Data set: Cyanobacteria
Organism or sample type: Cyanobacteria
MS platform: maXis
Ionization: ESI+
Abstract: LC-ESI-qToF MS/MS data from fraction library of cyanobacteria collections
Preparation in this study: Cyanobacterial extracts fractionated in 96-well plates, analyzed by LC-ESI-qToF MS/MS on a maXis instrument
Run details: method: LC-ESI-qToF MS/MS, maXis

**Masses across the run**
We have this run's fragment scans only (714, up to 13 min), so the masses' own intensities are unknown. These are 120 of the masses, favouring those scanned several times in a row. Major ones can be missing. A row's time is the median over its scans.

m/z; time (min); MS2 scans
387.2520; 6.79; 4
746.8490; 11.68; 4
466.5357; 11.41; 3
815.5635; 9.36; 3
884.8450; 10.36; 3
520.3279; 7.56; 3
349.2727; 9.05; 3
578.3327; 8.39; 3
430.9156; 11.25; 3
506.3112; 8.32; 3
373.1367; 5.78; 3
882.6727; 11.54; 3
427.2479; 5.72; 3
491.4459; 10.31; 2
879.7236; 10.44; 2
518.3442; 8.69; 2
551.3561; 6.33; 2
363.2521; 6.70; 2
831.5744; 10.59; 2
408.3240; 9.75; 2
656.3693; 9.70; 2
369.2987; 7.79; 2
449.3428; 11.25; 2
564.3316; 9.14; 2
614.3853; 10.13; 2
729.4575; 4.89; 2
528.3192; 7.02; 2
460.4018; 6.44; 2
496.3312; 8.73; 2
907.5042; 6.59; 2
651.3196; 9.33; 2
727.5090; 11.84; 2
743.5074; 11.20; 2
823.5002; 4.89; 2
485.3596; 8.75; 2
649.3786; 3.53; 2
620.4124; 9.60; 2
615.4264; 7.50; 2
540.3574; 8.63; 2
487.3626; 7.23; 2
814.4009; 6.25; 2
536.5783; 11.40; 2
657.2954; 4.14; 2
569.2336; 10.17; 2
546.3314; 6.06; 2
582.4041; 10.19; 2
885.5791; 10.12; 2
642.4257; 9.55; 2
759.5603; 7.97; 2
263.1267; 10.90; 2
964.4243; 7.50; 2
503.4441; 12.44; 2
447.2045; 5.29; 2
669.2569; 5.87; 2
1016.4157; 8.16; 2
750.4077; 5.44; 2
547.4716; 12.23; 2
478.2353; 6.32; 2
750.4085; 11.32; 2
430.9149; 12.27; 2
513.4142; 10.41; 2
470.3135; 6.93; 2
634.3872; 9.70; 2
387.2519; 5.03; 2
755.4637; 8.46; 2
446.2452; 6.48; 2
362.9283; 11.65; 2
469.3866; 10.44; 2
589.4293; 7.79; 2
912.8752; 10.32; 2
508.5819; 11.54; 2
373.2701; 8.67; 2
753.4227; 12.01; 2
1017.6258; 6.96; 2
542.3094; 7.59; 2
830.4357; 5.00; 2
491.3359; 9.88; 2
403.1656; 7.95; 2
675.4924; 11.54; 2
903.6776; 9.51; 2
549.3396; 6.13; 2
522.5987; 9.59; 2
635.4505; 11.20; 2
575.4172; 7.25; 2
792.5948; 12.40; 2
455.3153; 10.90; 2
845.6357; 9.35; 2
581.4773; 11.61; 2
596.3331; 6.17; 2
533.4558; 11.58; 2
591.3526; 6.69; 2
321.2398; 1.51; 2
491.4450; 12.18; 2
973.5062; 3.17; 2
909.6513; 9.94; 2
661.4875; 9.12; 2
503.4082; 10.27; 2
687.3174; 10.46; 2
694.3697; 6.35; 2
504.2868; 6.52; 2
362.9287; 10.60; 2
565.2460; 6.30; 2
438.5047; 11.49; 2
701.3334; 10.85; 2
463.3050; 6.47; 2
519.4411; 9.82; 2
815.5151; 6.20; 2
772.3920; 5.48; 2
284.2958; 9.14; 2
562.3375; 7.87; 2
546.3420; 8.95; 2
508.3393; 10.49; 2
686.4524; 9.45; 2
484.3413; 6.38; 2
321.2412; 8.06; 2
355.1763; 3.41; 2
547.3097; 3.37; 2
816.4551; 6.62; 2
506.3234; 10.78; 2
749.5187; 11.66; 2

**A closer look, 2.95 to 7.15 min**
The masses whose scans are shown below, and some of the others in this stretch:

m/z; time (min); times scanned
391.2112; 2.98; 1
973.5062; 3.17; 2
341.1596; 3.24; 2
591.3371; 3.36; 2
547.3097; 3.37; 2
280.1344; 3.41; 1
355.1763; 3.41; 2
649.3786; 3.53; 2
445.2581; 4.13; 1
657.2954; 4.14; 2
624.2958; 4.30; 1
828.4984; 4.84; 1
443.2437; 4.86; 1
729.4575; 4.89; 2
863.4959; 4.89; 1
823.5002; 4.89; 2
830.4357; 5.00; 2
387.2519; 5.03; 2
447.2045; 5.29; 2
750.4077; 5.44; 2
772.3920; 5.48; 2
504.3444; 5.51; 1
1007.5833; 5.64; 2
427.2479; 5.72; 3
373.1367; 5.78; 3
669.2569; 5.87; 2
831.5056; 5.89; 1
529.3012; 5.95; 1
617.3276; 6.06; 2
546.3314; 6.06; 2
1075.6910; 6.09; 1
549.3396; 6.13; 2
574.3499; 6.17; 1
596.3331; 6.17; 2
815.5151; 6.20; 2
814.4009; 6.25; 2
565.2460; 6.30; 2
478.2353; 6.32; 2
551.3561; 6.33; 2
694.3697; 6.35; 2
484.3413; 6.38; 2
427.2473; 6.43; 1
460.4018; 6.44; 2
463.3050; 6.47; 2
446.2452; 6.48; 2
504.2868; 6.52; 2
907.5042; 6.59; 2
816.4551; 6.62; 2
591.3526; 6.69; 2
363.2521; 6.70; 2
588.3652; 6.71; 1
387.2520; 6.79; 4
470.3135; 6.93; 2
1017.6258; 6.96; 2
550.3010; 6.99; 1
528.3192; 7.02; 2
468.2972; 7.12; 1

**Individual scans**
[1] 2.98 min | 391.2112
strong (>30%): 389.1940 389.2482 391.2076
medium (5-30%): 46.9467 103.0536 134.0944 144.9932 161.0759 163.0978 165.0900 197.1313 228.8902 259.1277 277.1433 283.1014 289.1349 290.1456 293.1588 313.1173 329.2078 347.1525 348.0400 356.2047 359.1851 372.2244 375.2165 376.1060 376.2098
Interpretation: Tentative composition C22H31O6+. This scan alone may not settle the call.

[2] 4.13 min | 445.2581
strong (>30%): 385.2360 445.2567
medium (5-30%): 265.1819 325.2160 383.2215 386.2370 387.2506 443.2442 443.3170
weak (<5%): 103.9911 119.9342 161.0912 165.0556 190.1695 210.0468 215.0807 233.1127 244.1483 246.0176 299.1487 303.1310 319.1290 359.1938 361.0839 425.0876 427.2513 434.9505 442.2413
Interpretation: Tentative composition C24H38NaO6+.

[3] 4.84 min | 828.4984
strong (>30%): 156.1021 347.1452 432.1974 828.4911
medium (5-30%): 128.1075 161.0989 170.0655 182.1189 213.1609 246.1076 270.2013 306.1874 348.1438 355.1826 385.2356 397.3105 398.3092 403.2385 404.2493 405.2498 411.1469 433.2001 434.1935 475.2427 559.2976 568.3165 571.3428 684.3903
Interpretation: Tentative composition C44H70N5O8S+. Likely class: Peptidomimetics.
Possible structures for C44H69N5O8S [M+H]+ (probability): Apratoxin S9, CCC(C)C1C(=O)N2CCCC2C(=O)OC(C(C)(C)C)CC(C)CC(O)C(C)C2=NC(CCC(=O)NC(Cc3ccc(OC)cc3)C(=O)N(C)C(C)C(=O)N1C)CS2, p=44%; not listed, p=56%

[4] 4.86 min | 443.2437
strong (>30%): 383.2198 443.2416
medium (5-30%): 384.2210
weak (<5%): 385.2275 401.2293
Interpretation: Likely formula C24H36O6 ([M+Na]+, ion C24H36NaO6+).

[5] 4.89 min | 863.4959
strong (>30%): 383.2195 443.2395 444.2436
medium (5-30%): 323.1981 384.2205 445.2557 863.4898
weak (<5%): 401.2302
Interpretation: Appears at about the same time as scan 4, and together they fit one molecule, C24H36O6, as [M+Na]+ there and [2M+Na]+ here. The ion is then C48H72NaO12+.

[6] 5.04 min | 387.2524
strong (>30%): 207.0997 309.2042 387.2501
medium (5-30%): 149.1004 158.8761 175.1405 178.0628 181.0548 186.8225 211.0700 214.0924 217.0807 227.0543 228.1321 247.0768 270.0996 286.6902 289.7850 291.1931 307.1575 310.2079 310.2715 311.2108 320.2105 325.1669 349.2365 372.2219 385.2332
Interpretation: Likely formula C22H36O4 ([M+Na]+, ion C22H36NaO4+). This scan alone may not settle the call.

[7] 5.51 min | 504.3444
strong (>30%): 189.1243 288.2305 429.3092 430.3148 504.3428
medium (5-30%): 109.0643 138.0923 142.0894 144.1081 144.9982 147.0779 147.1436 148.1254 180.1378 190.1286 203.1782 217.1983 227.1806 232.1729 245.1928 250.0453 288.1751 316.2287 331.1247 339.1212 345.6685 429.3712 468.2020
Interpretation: Tentative composition C28H46N3O5+.
Possible structures for C28H45N3O5 [M+H]+ (probability): Antillatoxin, C=C1CC(O)=NC(C)C(=O)N(C)C(C(C)C)C(O)=NCC(=O)OC(C(C)=CC(C)=CC(C)(C)C)C1C, p=38%; C=C1CC(=O)NC(C)C(=O)N(C)C(CCC)C(=O)NCC(=O)OC(C(C)=CC(C)=CC(C)(C)C)C1C, p=5%; not listed, p=57%

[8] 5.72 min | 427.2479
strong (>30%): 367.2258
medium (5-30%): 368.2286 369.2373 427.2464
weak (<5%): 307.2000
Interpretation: Likely formula C24H36O5 ([M+Na]+, ion C24H36NaO5+).

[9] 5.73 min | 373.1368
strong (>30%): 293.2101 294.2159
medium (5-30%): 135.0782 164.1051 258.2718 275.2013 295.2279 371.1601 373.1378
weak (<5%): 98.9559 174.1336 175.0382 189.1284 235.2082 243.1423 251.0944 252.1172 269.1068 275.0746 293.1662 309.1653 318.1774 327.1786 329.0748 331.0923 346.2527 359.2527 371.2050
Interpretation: Tentative composition C18H30BrO3+.

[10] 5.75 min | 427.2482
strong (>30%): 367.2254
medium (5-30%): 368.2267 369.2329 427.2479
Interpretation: Likely formula C24H36O5 ([M+Na]+, ion C24H36NaO5+). This scan alone may not settle the call.

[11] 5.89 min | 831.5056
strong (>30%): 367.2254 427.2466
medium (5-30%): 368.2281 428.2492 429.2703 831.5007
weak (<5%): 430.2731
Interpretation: Composition C48H72NaO10+; not identified further.

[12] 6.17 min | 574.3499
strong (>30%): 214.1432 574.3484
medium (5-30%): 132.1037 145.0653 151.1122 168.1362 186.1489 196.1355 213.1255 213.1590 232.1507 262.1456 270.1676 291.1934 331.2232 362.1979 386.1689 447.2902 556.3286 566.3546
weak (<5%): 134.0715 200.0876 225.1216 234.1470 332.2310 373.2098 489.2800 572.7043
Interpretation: Tentative composition C31H48N3O7+.
Possible structures for C31H47N3O7 [M+H]+ (probability): Dolastatin D, CCC(C)C1NC(=O)C(Cc2ccccc2)OC(=O)C(C(C)C)N(C)C(=O)C(C(C)C)OC(=O)C(C)C(C)NC1=O, p=38%; not listed, p=62%

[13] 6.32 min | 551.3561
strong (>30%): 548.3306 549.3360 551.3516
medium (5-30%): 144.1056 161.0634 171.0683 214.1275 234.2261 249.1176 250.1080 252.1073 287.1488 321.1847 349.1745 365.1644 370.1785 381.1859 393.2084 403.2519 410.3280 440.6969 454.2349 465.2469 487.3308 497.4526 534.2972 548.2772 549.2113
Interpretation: Tentative composition C29H52NaO8+. Another ion of the same compound would help confirm this.

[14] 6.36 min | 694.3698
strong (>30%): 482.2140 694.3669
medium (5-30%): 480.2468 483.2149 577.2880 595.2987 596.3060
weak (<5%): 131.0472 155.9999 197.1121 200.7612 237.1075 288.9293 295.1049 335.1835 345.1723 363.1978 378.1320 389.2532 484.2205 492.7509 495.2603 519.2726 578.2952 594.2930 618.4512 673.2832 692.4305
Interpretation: Tentatively palmyramide A, CCCC1OC(=O)C(C(C)C)N=C(O)C(C(C)C)N(C)C(=O)C2CCCN2C(=O)C(Cc2ccccc2)OC(=O)C(C)OC(=O)C1(C)C (C36H53N3O9, [M+Na]+). This scan alone may not settle the call.
Possible structures for C36H53N3O9 [M+Na]+ (probability): palmyramide A, CCCC1OC(=O)C(C(C)C)N=C(O)C(C(C)C)N(C)C(=O)C2CCCN2C(=O)C(Cc2ccccc2)OC(=O)C(C)OC(=O)C1(C)C, p=61%; not listed, p=39%

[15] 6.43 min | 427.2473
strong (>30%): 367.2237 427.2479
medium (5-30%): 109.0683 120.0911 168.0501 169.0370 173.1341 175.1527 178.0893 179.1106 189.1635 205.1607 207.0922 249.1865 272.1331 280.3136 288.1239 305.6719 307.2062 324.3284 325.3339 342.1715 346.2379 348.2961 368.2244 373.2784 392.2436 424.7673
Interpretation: Likely formula C24H36O5 ([M+Na]+, ion C24H36NaO5+). This scan alone may not settle the call.

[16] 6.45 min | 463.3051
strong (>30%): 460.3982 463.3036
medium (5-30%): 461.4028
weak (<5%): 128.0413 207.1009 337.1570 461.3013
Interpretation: Tentative composition C25H44NaO6+. Another ion of the same compound would help confirm this.

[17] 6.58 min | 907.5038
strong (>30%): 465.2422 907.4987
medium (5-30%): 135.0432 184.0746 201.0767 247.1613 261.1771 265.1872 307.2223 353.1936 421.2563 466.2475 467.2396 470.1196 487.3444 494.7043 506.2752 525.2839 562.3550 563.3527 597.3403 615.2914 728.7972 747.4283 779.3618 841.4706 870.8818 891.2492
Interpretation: Tentative composition C46H76NaO16+.
Possible structures for C46H76O16 [M+Na]+ (probability): Cocosolide, CCC1CC1C1CC2CC(OC3OCC(OC)C(OC)C3O)C(C)(C)C(CC(=O)OC(C3CC3CC)CC3CC(OC4OCC(OC)C(OC)C4O)C(C)(C)C(CC(=O)O1)O3)O2, p=20%; not listed, p=80%

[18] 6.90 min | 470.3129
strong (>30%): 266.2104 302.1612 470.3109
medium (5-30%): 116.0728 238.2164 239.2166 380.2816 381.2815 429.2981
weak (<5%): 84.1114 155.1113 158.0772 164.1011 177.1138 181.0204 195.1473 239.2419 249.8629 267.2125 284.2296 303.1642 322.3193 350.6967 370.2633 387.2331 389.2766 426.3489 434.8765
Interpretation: [M+H]+ of C25H43NO7; a weak lead is Tumanoic acid G, CCCCCCCCC(C)C(=O)N1CCCC1C(=O)OC(C(=O)OC(C)C(=O)O)C(C)CC or something close to it. Likely class: Peptidomimetics.
Possible structures for C25H43NO7 [M+H]+ (probability): Tumanoic acid G, CCCCCCCCC(C)C(=O)N1CCCC1C(=O)OC(C(=O)OC(C)C(=O)O)C(C)CC, p=31%; not listed, p=69%

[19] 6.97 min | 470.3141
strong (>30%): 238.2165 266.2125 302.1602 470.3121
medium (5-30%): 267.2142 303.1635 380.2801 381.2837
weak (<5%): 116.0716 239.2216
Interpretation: [M+H]+ of C25H43NO7; a weak lead is Tumanoic acid G, CCCCCCCCC(C)C(=O)N1CCCC1C(=O)OC(C(=O)OC(C)C(=O)O)C(C)CC or something close to it. Likely class: Peptidomimetics.
Possible structures for C25H43NO7 [M+H]+ (probability): Tumanoic acid G, CCCCCCCCC(C)C(=O)N1CCCC1C(=O)OC(C(=O)OC(C)C(=O)O)C(C)CC, p=34%; not listed, p=66%

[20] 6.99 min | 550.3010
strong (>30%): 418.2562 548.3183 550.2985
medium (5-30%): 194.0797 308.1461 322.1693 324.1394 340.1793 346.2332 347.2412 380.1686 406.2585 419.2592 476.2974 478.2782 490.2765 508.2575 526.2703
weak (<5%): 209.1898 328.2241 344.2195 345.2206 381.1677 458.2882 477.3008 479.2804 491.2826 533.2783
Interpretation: Likely formula C27H45NO9 ([M+Na]+, ion C27H45NNaO9+).

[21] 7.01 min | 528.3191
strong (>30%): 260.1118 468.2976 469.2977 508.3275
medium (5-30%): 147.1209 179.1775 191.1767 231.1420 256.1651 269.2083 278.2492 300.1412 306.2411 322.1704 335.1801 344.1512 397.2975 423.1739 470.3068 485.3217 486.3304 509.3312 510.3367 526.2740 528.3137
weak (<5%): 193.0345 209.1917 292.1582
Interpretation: Elutes with scan 20, and together they fit one molecule, C27H45NO9, as [M+Na]+ there and [M+H]+ here. The ion is then C27H46NO9+.

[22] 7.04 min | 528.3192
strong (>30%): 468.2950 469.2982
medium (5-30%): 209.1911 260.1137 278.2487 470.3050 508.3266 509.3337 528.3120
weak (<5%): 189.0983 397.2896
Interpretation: Comes out with scan 20, and together they fit one molecule, C27H45NO9, as [M+Na]+ there and [M+H]+ here. The ion is then C27H46NO9+.

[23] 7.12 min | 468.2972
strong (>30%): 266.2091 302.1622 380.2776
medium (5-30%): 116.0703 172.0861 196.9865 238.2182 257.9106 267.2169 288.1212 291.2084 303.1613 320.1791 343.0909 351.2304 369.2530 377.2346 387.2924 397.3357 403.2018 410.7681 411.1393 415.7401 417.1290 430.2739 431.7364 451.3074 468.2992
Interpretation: Tentative composition C25H42NO7+.

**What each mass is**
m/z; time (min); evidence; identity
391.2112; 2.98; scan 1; tentatively C22H31O6+
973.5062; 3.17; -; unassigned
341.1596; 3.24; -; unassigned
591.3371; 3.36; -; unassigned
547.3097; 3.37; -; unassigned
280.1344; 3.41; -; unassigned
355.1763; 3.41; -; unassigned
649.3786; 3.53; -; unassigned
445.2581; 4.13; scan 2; tentatively C24H38NaO6+
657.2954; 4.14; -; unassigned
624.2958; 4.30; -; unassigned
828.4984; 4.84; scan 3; tentatively C44H70N5O8S+
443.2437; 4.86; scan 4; probably C24H36O6 [M+Na]+
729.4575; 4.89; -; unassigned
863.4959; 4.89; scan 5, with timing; probably [2M+Na]+ of the molecule that gives 443.2437 (C24H36O6)
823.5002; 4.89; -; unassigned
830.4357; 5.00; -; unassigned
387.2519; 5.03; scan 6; probably C22H36O4 [M+Na]+
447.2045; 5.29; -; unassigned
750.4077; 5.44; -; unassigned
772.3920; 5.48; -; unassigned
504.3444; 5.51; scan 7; tentatively C28H46N3O5+
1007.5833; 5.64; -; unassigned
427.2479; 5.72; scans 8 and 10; probably C24H36O5 [M+Na]+
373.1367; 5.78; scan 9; tentatively C18H30BrO3+
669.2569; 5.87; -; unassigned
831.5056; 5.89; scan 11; C48H72NaO10+
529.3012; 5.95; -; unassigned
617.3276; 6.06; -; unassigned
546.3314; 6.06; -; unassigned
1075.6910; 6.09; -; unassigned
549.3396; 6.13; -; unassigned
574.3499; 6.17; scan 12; tentatively C31H48N3O7+
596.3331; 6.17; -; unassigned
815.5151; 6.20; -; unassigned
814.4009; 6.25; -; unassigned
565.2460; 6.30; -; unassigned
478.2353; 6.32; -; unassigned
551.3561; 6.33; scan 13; tentatively C29H52NaO8+
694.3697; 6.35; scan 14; tentatively palmyramide A, C36H53N3O9 [M+Na]+
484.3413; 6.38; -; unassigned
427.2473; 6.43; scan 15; probably C24H36O5 [M+Na]+
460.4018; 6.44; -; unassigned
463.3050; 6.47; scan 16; tentatively C25H44NaO6+
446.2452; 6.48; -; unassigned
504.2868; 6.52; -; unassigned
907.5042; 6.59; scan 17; tentatively C46H76NaO16+
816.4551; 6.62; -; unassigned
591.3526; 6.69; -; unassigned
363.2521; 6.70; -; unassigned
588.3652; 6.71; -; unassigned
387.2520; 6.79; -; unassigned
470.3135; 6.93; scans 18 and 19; tentatively Tumanoic acid G or an isomer, C25H43NO7 [M+H]+
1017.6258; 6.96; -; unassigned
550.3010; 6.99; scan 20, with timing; probably [M+Na]+ of the molecule that gives 528.3192 (C27H45NO9)
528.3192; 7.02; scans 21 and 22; probably C27H45NO9 [M+H]+
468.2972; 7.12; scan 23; tentatively C25H42NO7+

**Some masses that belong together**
- At 4.86 min, 2 masses probably come from one molecule, C24H36O6: 443.2437 [M+Na]+ and 863.4959 [2M+Na]+.
- At 7.02 min, 2 masses probably come from one molecule, C27H45NO9: 528.3192 [M+H]+ and 550.3010 [M+Na]+.